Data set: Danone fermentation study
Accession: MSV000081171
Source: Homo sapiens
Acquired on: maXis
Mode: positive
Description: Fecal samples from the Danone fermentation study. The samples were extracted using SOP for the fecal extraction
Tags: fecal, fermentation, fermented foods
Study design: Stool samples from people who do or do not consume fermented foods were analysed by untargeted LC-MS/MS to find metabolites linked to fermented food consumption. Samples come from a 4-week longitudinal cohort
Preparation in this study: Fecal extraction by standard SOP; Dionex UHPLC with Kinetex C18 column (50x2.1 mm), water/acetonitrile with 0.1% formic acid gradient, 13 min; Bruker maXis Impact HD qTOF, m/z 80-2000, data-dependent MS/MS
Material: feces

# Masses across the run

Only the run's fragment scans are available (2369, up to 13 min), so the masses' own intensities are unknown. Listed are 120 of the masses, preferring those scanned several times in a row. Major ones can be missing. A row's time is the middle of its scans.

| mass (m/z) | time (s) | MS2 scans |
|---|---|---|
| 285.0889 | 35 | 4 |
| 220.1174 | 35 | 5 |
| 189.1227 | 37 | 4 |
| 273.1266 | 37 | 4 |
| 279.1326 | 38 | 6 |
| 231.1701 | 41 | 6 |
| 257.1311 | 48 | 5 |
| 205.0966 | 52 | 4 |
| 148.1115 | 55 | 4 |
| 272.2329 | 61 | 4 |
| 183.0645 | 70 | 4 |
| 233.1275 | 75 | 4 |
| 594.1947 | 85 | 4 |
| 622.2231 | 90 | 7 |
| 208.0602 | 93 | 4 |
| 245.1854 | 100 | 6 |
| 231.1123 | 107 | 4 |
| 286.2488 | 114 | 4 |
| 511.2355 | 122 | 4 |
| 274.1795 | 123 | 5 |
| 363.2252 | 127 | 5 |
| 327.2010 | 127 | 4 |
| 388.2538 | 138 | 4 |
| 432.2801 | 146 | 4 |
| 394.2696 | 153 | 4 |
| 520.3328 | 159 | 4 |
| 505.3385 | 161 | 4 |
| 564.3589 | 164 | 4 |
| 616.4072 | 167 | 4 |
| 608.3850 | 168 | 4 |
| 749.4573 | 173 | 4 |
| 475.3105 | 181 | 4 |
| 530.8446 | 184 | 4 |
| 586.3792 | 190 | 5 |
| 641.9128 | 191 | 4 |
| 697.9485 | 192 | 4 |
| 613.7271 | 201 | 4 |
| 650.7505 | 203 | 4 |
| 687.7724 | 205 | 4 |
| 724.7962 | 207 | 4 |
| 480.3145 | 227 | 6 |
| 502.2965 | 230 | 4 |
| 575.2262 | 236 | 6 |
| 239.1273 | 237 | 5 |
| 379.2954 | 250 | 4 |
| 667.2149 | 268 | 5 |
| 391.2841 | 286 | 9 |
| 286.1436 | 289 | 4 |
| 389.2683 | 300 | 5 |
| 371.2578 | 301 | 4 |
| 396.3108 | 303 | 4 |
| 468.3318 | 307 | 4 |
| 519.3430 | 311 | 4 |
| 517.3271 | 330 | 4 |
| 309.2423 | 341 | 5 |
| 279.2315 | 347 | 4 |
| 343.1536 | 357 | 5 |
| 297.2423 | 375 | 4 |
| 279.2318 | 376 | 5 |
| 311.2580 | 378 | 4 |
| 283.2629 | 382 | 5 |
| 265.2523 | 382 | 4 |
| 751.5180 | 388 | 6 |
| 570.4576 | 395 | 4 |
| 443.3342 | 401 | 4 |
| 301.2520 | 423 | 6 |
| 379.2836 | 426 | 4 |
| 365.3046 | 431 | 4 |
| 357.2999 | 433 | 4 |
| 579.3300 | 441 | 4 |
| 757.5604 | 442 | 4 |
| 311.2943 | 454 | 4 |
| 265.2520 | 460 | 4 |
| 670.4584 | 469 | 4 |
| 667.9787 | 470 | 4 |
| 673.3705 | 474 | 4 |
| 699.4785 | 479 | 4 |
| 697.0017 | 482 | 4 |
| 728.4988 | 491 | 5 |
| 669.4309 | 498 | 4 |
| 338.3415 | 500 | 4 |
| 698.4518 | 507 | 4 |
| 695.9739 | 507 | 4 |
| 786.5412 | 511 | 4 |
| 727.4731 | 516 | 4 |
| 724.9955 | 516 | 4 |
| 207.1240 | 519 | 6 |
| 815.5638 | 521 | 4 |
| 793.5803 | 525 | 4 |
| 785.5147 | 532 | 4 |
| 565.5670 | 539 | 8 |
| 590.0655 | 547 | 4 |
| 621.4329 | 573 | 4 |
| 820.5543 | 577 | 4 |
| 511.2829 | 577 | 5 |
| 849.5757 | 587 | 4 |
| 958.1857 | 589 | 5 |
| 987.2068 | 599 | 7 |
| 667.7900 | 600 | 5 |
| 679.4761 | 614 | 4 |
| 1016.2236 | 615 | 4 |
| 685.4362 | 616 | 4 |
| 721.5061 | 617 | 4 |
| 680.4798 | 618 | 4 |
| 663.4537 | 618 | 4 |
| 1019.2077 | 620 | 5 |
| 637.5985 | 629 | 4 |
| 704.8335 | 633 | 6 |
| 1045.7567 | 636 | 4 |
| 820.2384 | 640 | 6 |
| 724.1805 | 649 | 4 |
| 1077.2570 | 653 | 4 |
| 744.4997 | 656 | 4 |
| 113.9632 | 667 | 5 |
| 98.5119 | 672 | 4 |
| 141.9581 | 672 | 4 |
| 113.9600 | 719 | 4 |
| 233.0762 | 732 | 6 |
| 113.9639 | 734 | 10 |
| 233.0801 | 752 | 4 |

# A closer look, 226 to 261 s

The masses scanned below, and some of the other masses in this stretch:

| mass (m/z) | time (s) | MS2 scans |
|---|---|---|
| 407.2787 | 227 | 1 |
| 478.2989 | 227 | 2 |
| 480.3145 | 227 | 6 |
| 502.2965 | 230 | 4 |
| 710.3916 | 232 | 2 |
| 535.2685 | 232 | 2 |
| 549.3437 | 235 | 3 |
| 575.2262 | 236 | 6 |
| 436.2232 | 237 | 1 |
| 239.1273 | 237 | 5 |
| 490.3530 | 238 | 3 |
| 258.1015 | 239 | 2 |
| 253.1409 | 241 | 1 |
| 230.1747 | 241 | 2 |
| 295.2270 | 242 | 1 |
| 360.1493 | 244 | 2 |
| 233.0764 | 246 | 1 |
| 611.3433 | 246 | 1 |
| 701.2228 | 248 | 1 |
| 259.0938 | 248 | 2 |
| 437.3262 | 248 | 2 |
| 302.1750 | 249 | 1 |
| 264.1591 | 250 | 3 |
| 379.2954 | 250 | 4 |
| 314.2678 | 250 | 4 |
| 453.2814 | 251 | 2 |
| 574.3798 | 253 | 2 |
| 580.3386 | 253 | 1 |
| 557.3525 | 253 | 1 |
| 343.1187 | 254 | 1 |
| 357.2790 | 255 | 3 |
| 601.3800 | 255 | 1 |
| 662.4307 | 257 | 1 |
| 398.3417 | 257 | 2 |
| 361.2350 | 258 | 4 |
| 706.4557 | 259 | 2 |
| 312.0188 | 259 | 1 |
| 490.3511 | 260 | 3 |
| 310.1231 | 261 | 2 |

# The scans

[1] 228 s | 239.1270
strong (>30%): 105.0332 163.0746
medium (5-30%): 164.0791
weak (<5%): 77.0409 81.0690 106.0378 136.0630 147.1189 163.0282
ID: C13H19O4+; most likely C13H18O4 as [M+H]+. No structure assigned.
Assigned peaks: 163.0746 = C10H11O2+; 105.0332 = C7H5O+

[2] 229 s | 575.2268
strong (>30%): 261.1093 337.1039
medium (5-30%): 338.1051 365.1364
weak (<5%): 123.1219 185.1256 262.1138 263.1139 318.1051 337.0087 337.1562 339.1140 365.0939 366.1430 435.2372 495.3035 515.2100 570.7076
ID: Tentative composition C31H36NaO9+.
Assigned peaks: 337.1039 = C18H18NaO5+; 261.1093 = C13H18NaO4+

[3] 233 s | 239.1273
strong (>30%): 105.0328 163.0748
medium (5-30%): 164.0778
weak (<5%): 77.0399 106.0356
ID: C13H19O4+; most likely C13H18O4 as [M+H]+. No structure assigned.
Assigned peaks: 163.0748 = C10H11O2+; 105.0328 = C7H5O+
Ranked candidates for C13H18O4 [M+H]+: 1-(2-hydroxypropoxy)propan-2-yl benzoate, CC(O)COCC(C)OC(=O)c1ccccc1: 0.19; 1-(1-hydroxypropan-2-yloxy)propan-2-yl benzoate, CC(CO)OCC(C)OC(=O)c1ccccc1: 0.09; 2-(2-hydroxypropoxy)propyl benzoate, CC(O)COC(C)COC(=O)c1ccccc1: 0.08; 3-(3-hydroxypropoxy)propyl benzoate, O=C(OCCCOCCCO)c1ccccc1: 0.06; 2-(1-hydroxypropan-2-yloxy)propyl benzoate, CC(CO)OC(C)COC(=O)c1ccccc1: 0.04; something else: 0.54

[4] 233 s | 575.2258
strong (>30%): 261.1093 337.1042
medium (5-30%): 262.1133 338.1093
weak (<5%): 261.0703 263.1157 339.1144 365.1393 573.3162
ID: Tentative composition C31H36NaO9+.
Assigned peaks: 261.1093 = C13H18NaO4+

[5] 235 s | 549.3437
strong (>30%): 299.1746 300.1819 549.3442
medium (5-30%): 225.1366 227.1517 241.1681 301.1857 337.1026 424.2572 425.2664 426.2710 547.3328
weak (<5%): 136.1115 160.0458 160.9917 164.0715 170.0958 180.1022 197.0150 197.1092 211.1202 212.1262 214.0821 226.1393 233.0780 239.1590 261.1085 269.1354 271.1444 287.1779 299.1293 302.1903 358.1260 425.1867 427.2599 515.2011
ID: C32H45N4O4+; most likely C32H44N4O4 as [M+H]+. No structure assigned. This scan alone may not settle the call.
Assigned peaks: 549.3442 = precursor; 425.2664 = C27H37O4+; 424.2572 = C25H34N3O3+; 300.1819 = C18H24N2O2+•; 299.1746 = C18H23N2O2+; 271.1444 = C16H19N2O2+; 241.1681 = C16H21N2+

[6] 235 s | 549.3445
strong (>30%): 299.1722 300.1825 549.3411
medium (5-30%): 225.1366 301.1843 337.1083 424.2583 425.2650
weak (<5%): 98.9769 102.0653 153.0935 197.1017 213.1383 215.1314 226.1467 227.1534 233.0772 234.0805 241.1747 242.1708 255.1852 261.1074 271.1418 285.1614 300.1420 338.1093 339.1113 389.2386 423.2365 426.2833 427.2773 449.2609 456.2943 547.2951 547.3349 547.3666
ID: Tentative composition C32H45N4O4+. This scan alone may not settle the call.
Assigned peaks: 549.3411 = precursor; 424.2583 = C25H34N3O3+; 300.1825 = C18H24N2O2+•; 285.1614 = C22H21+; 271.1418 = C16H19N2O2+; 255.1852 = C17H23N2+; 227.1534 = C15H19N2+; 197.1017 = C8H13N4O2+; 102.0653 = C3H8N3O+

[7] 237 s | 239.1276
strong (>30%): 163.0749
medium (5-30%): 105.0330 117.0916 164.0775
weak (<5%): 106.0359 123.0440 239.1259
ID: C13H19O4+; most likely C13H18O4 as [M+H]+. No structure assigned.
Assigned peaks: 239.1259 = precursor; 163.0749 = C10H11O2+; 105.0330 = C7H5O+

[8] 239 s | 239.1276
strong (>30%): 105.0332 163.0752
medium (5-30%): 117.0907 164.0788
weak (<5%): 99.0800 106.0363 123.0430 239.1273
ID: C13H19O4+; most likely C13H18O4 as [M+H]+. No structure assigned.
Assigned peaks: 239.1273 = precursor; 163.0752 = C10H11O2+; 117.0907 = C6H13O2+; 105.0332 = C7H5O+

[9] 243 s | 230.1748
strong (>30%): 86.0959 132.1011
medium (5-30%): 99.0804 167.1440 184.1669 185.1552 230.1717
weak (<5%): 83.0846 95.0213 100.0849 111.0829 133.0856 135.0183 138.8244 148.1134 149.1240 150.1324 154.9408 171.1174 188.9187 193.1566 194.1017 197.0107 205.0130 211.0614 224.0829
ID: Ion formula C12H24NO3+; adduct and structure open. Another ion of the same compound would help confirm this.
Assigned peaks: 230.1717 = precursor; 99.0804 = C6H11O+

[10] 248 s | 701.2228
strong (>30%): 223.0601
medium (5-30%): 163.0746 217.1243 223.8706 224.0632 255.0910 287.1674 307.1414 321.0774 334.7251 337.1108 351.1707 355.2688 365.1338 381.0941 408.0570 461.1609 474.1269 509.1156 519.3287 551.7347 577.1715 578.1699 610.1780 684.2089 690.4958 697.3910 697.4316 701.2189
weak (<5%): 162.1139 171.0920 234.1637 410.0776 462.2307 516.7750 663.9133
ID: Tentative composition C35H34N8NaO5S+. Another ion of the same compound would help confirm this.
Assigned peaks: 701.2189 = precursor; 610.1780 = C32H25N7NaO5+; 217.1243 = C11H21O2S+

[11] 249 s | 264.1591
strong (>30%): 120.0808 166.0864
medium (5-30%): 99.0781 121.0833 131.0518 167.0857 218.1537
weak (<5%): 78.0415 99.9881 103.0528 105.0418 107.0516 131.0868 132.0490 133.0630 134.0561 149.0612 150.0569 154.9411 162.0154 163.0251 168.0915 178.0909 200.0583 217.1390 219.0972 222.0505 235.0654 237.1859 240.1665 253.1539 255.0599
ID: Phe-C6:0, C15H21NO3, [M+H]+, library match (level 2). SMILES c1ccc(CC(NC(=O)CCCCC)C(=O)O)cc1.
Assigned peaks: 218.1537 = C14H20NO+; 167.0857 = C13H11+; 166.0864 = C9H12NO2+ from *NC(Cc1ccccc1)C(=O)O; 120.0808 = C8H10N+ phenylalanine immonium; 103.0528 = C8H7+

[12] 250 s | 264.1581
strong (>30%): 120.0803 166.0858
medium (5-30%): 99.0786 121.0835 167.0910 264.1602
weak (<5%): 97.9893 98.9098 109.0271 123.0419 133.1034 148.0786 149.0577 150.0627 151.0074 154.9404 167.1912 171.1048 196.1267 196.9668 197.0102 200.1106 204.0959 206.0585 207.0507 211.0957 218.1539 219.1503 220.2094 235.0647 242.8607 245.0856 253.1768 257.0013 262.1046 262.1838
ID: [M+H]+ of C15H21NO3; a weak lead is Phe-C6:0, CCCCCC(=O)NC(Cc1ccccc1)C(=O)O or something close to it. This scan alone may not settle the call.
Assigned peaks: 264.1602 = precursor; 218.1539 = C14H20NO+; 166.0858 = C9H12NO2+; 120.0803 = C8H10N+

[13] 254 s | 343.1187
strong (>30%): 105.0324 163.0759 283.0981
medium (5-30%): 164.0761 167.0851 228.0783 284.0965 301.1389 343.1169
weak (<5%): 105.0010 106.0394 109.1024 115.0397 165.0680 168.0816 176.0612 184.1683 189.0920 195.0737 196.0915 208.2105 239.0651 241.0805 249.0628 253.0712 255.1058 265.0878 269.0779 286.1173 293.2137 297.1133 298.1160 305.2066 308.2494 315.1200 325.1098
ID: Ion formula C19H19O6+; adduct and structure open. This scan alone may not settle the call.

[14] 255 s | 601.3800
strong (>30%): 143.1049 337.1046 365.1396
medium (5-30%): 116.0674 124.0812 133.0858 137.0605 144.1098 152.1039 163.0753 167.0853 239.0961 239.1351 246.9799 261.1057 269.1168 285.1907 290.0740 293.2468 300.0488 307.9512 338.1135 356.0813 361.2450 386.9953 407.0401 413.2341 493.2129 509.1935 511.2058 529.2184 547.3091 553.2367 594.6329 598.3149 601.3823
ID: Tentative composition C28H57O13+. Another ion of the same compound would help confirm this. Some main peaks are unassigned, so the spectrum may be mixed.

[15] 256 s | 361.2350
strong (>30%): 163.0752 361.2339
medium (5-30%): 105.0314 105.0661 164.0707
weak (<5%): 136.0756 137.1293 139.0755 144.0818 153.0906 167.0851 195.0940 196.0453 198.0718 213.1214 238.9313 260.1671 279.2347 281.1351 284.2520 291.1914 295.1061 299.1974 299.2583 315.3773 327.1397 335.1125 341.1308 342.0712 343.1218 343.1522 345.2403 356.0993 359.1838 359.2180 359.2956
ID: Tentative composition C20H34NaO4+. Another ion of the same compound would help confirm this.
Assigned peaks: 361.2339 = precursor; 167.0851 = C13H11+; 163.0752 = C10H11O2+; 139.0755 = C8H11O2+; 105.0314 = C5H6NaO+

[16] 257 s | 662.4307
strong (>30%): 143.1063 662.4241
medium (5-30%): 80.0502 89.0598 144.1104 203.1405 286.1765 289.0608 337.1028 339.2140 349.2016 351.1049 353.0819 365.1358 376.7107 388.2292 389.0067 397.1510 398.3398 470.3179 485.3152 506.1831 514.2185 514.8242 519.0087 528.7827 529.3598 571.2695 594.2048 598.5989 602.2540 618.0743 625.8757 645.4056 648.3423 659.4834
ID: Small ions: 143.1063 C8H15O2+, 89.0598 C4H9O2+.

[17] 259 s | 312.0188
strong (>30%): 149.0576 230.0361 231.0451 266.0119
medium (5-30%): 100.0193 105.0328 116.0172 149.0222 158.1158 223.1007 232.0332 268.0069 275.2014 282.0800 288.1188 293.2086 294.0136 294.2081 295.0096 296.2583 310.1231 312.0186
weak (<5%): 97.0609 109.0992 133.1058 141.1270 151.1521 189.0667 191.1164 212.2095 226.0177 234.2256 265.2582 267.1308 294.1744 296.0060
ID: [M+H]+ of C14H11Cl2NO3; a weak lead is 4`-Hydroxy Diclofenac, O=C(O)Cc1ccccc1Nc1c(Cl)cc(O)cc1Cl or something close to it.

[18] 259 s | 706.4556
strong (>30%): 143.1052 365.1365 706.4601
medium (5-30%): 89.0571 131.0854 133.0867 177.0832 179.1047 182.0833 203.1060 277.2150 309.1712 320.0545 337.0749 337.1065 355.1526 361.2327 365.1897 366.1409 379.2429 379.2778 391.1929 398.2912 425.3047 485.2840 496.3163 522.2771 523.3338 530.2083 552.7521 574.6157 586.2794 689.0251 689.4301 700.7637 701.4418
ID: Losses from the precursor: NH3 to 689.4301. Small ions: 131.0854 C10H11+.

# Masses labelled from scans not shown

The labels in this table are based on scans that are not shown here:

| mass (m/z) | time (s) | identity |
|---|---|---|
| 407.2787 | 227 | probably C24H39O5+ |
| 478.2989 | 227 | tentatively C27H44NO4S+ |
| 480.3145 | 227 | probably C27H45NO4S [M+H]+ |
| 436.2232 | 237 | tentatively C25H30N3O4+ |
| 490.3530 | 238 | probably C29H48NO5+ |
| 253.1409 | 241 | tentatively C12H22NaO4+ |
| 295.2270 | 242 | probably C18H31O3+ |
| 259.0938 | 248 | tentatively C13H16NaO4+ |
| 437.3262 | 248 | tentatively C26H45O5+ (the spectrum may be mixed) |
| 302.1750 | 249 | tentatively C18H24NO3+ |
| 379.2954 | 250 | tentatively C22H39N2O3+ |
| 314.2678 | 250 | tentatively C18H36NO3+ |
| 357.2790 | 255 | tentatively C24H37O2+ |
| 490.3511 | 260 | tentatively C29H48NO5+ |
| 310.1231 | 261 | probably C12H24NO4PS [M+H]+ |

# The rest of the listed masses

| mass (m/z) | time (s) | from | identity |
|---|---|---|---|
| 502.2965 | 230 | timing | probably [M+Na]+ of the molecule that gives 480.3145 (C27H45NO4S) |
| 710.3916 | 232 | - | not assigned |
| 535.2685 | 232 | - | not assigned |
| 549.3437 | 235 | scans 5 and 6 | probably C32H44N4O4 [M+H]+ |
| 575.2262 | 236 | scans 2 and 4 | tentatively C31H36NaO9+ |
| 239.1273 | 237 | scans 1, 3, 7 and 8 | probably C13H18O4 [M+H]+ |
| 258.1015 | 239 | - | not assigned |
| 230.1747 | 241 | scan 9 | probably C12H24NO3+ |
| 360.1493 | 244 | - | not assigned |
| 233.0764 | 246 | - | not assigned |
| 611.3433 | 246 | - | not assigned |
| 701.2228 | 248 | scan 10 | tentatively C35H34N8NaO5S+ |
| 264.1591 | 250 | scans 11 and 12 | putatively Phe-C6:0, C15H21NO3 [M+H]+ |
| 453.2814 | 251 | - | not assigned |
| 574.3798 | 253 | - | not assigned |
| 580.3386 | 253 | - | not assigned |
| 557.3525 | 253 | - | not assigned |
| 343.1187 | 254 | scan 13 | probably C19H19O6+ |
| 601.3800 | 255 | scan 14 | tentatively C28H57O13+ (the spectrum may be mixed) |
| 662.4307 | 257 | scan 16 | not assigned |
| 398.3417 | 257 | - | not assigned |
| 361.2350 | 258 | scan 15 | tentatively C20H34NaO4+ |
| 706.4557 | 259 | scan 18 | not assigned |
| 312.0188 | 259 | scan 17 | tentatively 4`-Hydroxy Diclofenac or an isomer, C14H11Cl2NO3 [M+H]+ |

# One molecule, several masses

- At 227 s, 2 masses probably come from one molecule, C27H45NO4S: 480.3145 [M+H]+ and 502.2965 [M+Na]+.